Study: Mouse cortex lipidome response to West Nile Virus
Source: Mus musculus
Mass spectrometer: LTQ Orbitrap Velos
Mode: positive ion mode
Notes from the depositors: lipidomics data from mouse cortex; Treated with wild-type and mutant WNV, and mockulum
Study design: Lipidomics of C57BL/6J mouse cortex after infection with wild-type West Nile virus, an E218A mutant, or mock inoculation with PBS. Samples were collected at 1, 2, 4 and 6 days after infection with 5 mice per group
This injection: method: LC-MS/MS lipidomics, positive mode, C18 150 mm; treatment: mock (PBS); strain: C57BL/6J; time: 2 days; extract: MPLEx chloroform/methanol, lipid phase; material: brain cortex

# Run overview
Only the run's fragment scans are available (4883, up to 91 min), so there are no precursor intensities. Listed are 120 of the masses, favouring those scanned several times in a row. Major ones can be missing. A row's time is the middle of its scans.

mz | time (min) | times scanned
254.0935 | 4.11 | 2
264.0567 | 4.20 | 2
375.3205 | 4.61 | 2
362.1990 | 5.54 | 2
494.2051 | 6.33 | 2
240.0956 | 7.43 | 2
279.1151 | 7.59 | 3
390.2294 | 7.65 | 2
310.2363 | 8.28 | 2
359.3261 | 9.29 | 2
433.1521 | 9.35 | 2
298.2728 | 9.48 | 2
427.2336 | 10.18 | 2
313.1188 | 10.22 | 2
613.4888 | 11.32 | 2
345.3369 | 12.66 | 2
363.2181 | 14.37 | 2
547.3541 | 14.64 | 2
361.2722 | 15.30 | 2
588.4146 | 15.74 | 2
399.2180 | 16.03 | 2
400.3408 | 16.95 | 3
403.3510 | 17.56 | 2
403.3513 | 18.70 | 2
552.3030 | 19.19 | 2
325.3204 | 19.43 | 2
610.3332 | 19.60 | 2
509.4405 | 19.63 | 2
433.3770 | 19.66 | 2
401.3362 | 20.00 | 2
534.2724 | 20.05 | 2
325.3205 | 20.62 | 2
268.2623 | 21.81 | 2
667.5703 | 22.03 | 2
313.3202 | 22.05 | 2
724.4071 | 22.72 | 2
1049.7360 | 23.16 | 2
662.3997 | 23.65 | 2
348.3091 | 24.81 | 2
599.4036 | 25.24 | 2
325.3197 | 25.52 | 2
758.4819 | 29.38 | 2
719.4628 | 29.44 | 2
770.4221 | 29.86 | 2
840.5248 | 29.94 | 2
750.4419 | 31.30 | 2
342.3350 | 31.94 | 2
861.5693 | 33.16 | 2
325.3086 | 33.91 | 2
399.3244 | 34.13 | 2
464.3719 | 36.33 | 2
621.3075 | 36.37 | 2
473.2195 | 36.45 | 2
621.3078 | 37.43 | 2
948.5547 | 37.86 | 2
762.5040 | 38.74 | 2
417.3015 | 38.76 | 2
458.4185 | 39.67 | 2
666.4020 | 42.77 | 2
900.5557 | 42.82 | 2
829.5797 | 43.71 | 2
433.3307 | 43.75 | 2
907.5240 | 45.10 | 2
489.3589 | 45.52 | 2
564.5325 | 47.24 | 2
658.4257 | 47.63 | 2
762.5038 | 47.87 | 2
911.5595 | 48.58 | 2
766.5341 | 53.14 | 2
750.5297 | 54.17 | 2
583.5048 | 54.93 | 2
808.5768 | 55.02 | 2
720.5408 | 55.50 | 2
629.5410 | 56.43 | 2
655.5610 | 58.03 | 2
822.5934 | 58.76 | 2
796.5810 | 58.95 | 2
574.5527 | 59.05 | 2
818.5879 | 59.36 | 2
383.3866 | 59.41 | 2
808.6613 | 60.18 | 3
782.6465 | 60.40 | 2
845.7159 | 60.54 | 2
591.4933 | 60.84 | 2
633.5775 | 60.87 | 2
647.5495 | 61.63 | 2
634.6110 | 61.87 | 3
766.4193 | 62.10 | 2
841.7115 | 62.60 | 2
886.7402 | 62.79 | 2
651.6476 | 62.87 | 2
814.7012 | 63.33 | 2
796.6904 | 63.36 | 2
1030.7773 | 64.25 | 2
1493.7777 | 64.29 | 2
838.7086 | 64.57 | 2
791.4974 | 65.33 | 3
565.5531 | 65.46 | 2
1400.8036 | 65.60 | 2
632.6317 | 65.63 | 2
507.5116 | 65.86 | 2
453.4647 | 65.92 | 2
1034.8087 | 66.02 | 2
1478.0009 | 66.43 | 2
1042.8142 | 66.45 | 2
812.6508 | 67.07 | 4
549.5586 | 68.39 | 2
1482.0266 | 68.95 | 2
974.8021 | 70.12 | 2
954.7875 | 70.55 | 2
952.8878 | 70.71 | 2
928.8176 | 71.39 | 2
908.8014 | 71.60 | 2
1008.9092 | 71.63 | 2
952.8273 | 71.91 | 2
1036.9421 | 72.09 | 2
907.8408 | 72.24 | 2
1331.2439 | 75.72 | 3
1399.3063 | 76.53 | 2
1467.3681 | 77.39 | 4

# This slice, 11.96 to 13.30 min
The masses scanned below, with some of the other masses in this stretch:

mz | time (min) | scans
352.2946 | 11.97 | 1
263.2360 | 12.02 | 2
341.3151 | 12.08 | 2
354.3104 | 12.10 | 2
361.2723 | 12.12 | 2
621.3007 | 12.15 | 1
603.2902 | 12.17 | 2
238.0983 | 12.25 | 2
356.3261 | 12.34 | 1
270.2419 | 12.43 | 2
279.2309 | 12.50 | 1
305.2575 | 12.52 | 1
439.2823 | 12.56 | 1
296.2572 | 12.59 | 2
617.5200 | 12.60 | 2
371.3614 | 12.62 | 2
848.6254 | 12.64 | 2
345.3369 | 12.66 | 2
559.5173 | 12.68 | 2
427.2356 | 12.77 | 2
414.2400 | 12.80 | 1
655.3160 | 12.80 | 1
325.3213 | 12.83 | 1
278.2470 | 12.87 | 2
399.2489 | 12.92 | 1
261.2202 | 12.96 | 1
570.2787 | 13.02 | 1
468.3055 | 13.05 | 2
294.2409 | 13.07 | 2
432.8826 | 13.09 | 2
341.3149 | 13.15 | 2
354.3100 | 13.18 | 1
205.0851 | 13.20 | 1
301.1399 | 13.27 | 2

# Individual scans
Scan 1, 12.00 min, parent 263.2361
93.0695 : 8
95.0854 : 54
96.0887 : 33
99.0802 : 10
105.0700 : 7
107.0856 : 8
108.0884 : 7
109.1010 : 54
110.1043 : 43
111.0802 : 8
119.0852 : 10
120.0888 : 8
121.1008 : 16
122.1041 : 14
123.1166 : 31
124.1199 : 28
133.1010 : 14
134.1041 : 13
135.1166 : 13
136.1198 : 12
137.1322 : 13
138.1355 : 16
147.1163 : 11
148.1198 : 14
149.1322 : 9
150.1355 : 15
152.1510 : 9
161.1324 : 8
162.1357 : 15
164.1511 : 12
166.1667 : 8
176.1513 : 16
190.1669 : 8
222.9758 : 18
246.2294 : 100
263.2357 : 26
The ion is C18H31O+. Much of the strong signal is not assigned to this ion.

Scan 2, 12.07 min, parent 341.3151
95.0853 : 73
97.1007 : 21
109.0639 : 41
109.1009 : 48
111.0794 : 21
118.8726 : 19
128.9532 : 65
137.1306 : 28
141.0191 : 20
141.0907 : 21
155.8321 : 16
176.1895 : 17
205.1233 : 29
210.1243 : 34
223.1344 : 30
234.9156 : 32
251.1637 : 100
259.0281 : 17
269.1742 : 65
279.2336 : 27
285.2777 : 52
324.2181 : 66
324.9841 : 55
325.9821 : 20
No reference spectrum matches. Formula: undetermined. Small ions: 141.0907 C8H13O2+, 109.1009 C8H13+, 97.1007 C7H13+, 95.0853 C7H11+.

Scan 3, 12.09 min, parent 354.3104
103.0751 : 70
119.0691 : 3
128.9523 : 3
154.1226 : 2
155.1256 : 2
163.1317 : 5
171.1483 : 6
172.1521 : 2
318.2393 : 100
Likely siloxane background ion. A better scan would help confirm this. Estimated probability 0.93.

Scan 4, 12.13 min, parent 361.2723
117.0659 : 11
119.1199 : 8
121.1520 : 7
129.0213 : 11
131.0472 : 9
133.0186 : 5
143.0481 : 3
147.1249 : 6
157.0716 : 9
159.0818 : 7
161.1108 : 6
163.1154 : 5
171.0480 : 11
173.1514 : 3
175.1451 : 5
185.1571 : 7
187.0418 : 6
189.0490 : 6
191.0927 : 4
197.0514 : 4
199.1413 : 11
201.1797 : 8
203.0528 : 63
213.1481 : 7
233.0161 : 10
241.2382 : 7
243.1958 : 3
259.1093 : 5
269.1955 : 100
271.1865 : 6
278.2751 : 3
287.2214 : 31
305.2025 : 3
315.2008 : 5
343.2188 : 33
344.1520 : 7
Tentative composition C23H37O3+. A better scan would help confirm this. Much of the strong signal is not assigned to this ion.

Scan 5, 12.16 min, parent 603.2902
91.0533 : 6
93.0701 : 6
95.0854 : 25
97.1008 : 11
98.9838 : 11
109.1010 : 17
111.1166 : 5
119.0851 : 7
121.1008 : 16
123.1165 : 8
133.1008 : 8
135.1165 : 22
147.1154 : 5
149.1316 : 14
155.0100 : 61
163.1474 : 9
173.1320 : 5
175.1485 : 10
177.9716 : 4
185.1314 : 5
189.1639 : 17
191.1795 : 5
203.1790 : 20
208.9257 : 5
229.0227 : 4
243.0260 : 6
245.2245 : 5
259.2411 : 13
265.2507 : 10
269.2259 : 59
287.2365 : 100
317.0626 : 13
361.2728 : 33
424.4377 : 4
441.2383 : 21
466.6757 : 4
Tentative composition C29H48O11P+. Estimated probability 0.69.
Peak assignments:
  91.0533 C7H7+
  93.0701 C7H9+
  95.0854 C7H11+
  97.1008 C7H13+
  98.9838 H4O4P+
  109.1010 C8H13+
  111.1166 C8H15+
  119.0851 C9H11+
  121.1008 C9H13+
  123.1165 C9H15+
  133.1008 C10H13+
  135.1165 C10H15+
  149.1316 C11H17+
  155.0100 C3H8O5P+
  163.1474 C12H19+
  173.1320 C13H17+
  175.1485 C13H19+
  185.1314 C14H17+
  189.1639 C14H21+
  191.1795 C14H23+
  203.1790 C15H23+
  243.0260 C6H12O8P+
  259.2411 C19H31+
  265.2507 C18H33O+
  269.2259 C20H29+
  287.2365 C20H31O+
  317.0626 C9H18O10P+
  361.2728 C23H37O3+
  441.2383 C23H38O6P+

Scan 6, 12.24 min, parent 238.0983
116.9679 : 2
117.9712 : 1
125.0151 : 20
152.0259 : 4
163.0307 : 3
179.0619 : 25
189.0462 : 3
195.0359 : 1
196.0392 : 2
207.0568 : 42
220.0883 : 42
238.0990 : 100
[M+H]+, C13H16ClNO, c1(C2(NC)CCCCC2=O)ccccc1Cl, Ketamine [level 2].
Peak assignments:
  125.0151 C7H6Cl+ chlorobenzyl
  152.0259 C8H7ClN+
  163.0307 C10H8Cl+
  179.0619 C11H12Cl+
  189.0462 C12H10Cl+
  207.0568 C12H12ClO+
  220.0883 C13H15ClN+
  238.0990 C13H17ClNO+ (precursor)

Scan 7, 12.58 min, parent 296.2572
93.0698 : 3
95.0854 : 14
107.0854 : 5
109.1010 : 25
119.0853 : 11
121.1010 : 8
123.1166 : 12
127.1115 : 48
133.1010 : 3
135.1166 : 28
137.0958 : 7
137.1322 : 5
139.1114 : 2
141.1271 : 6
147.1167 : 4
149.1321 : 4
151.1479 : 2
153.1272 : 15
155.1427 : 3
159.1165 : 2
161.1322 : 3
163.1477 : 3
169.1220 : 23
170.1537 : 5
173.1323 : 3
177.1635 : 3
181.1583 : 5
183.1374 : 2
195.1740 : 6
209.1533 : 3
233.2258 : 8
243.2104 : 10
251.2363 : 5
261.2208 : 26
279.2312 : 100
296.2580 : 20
The ion is C18H34NO2+. Estimated probability 0.98.
Peak assignments:
  95.0854 C7H11+
  107.0854 C8H11+
  109.1010 C8H13+
  119.0853 C9H11+
  121.1010 C9H13+
  123.1166 C9H15+
  127.1115 C8H15O+
  135.1166 C10H15+
  137.0958 C9H13O+
  137.1322 C10H17+
  141.1271 C9H17O+
  147.1167 C11H15+
  153.1272 C10H17O+
  169.1220 C10H17O2+
  170.1537 C10H20NO+
  181.1583 C12H21O+
  195.1740 C13H23O+
  233.2258 C17H29+
  243.2104 C18H27+
  251.2363 C17H31O+
  261.2208 C18H29O+
  279.2312 C18H31O2+
  296.2580 C18H34NO2+ (precursor)

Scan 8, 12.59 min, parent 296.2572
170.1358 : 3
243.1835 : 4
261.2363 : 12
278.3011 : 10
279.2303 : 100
The ion is C18H34NO2+. Estimated probability 0.94.
Peak assignments:
  279.2303 C18H31O2+

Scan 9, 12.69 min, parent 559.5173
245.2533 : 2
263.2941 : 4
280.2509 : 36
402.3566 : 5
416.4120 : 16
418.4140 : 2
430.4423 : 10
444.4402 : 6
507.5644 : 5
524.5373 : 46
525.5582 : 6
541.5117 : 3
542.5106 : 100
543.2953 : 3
Tentative composition C36H67N2O2+. A better scan would help confirm this. Much of the strong signal is not assigned to this ion.

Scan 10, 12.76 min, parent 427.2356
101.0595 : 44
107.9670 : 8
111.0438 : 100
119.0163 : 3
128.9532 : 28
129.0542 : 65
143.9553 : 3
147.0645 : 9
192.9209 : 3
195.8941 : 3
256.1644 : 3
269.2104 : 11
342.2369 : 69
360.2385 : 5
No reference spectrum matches. Tentative formulas, best first: C20H35N4O4S+, score 0.18. Small ions: 111.0438 C6H7O2+, 101.0595 C5H9O2+.

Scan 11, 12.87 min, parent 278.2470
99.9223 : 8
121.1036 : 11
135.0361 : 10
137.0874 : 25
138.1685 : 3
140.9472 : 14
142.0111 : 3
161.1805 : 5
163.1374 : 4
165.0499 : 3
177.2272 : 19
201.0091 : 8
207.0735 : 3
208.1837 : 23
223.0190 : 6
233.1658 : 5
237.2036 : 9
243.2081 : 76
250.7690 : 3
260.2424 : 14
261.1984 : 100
The ion is C18H32NO+. A better scan would help confirm this. Much of the strong signal is not assigned to this ion.

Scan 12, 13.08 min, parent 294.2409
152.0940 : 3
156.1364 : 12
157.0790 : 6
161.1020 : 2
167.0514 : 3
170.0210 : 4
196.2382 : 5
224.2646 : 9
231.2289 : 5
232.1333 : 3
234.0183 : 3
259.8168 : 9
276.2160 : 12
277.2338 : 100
Tentative composition C18H32NO2+. Much of the strong signal is not assigned to this ion.

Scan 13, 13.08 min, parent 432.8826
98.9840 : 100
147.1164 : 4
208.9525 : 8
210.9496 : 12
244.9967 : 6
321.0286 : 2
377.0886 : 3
Likely inorganic or metal-containing ion. Estimated probability 0.80.

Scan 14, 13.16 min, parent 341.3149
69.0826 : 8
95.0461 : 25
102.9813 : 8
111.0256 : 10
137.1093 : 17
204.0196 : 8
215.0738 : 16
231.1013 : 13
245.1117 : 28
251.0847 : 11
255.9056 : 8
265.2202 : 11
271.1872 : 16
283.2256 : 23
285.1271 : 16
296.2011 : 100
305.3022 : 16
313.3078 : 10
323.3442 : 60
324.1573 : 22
Tentative composition C20H41N2O2+. A better scan would help confirm this. Much of the strong signal is not assigned to this ion.

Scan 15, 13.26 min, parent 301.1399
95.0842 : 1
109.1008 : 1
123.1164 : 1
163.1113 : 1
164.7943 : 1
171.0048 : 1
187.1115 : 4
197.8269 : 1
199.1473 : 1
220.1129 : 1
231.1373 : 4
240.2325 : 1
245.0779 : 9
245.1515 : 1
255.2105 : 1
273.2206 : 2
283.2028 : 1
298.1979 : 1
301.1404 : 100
Tentatively Dibutyl phthalate, CCCCOC(=O)c1ccccc1C(=O)OCCCC or a related isomer (C16H22O4, [M+Na]+). Estimated probability 0.60. Likely class: Benzene and substituted derivatives.
Peak assignments:
  109.1008 C8H13+
  123.1164 C9H15+
  163.1113 C11H15O+
  187.1115 C13H15O+
  199.1473 C15H19+
  231.1373 C15H19O2+
  245.0779 C12H14NaO4+
  245.1515 C14H22NaO2+
  301.1404 C16H22NaO4+ (precursor)

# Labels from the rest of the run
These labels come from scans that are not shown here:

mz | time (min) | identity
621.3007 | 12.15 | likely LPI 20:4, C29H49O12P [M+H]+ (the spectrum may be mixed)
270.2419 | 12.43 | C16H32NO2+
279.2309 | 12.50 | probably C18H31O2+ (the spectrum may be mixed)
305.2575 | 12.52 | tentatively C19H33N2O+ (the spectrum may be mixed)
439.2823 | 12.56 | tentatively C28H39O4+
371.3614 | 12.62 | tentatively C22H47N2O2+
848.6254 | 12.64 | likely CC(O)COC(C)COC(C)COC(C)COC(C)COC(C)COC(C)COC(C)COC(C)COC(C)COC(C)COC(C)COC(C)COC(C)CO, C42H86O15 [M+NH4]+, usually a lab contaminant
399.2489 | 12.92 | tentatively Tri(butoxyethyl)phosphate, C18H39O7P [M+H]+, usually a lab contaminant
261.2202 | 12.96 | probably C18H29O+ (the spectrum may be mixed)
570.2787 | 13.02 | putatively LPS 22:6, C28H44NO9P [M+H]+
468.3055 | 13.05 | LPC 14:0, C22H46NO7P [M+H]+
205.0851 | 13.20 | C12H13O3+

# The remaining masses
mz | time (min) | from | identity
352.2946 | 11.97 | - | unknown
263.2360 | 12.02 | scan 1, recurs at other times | probably C18H31O+ (the spectrum may be mixed) (perhaps background, or a peak's tail)
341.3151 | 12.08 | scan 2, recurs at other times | unknown (perhaps background, or a peak's tail)
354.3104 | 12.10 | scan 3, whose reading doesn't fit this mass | unknown
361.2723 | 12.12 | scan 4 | tentatively C23H37O3+ (the spectrum may be mixed)
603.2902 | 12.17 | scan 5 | tentatively C29H48O11P+
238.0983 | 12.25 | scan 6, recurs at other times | putatively Ketamine, C13H16ClNO [M+H]+ (perhaps background, or a peak's tail)
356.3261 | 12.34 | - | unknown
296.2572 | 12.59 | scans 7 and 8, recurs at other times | C18H34NO2+ (perhaps background, or a peak's tail)
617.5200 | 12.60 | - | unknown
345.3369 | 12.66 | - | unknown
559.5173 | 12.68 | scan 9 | tentatively C36H67N2O2+ (the spectrum may be mixed)
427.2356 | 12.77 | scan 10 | unknown
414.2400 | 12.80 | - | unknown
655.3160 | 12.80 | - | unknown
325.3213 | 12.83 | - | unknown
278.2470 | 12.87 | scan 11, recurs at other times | probably C18H32NO+ (the spectrum may be mixed) (perhaps background, or a peak's tail)
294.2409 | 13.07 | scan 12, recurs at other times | tentatively C18H32NO2+ (the spectrum may be mixed) (perhaps background, or a peak's tail)
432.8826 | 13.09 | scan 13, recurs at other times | probably an inorganic or metal-containing ion (perhaps background, or a peak's tail)
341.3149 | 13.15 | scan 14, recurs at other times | tentatively C20H41N2O2+ (the spectrum may be mixed) (perhaps background, or a peak's tail)
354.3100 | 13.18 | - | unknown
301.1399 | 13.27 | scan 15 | tentatively Dibutyl phthalate or an isomer, C16H22O4 [M+Na]+, usually a lab contaminant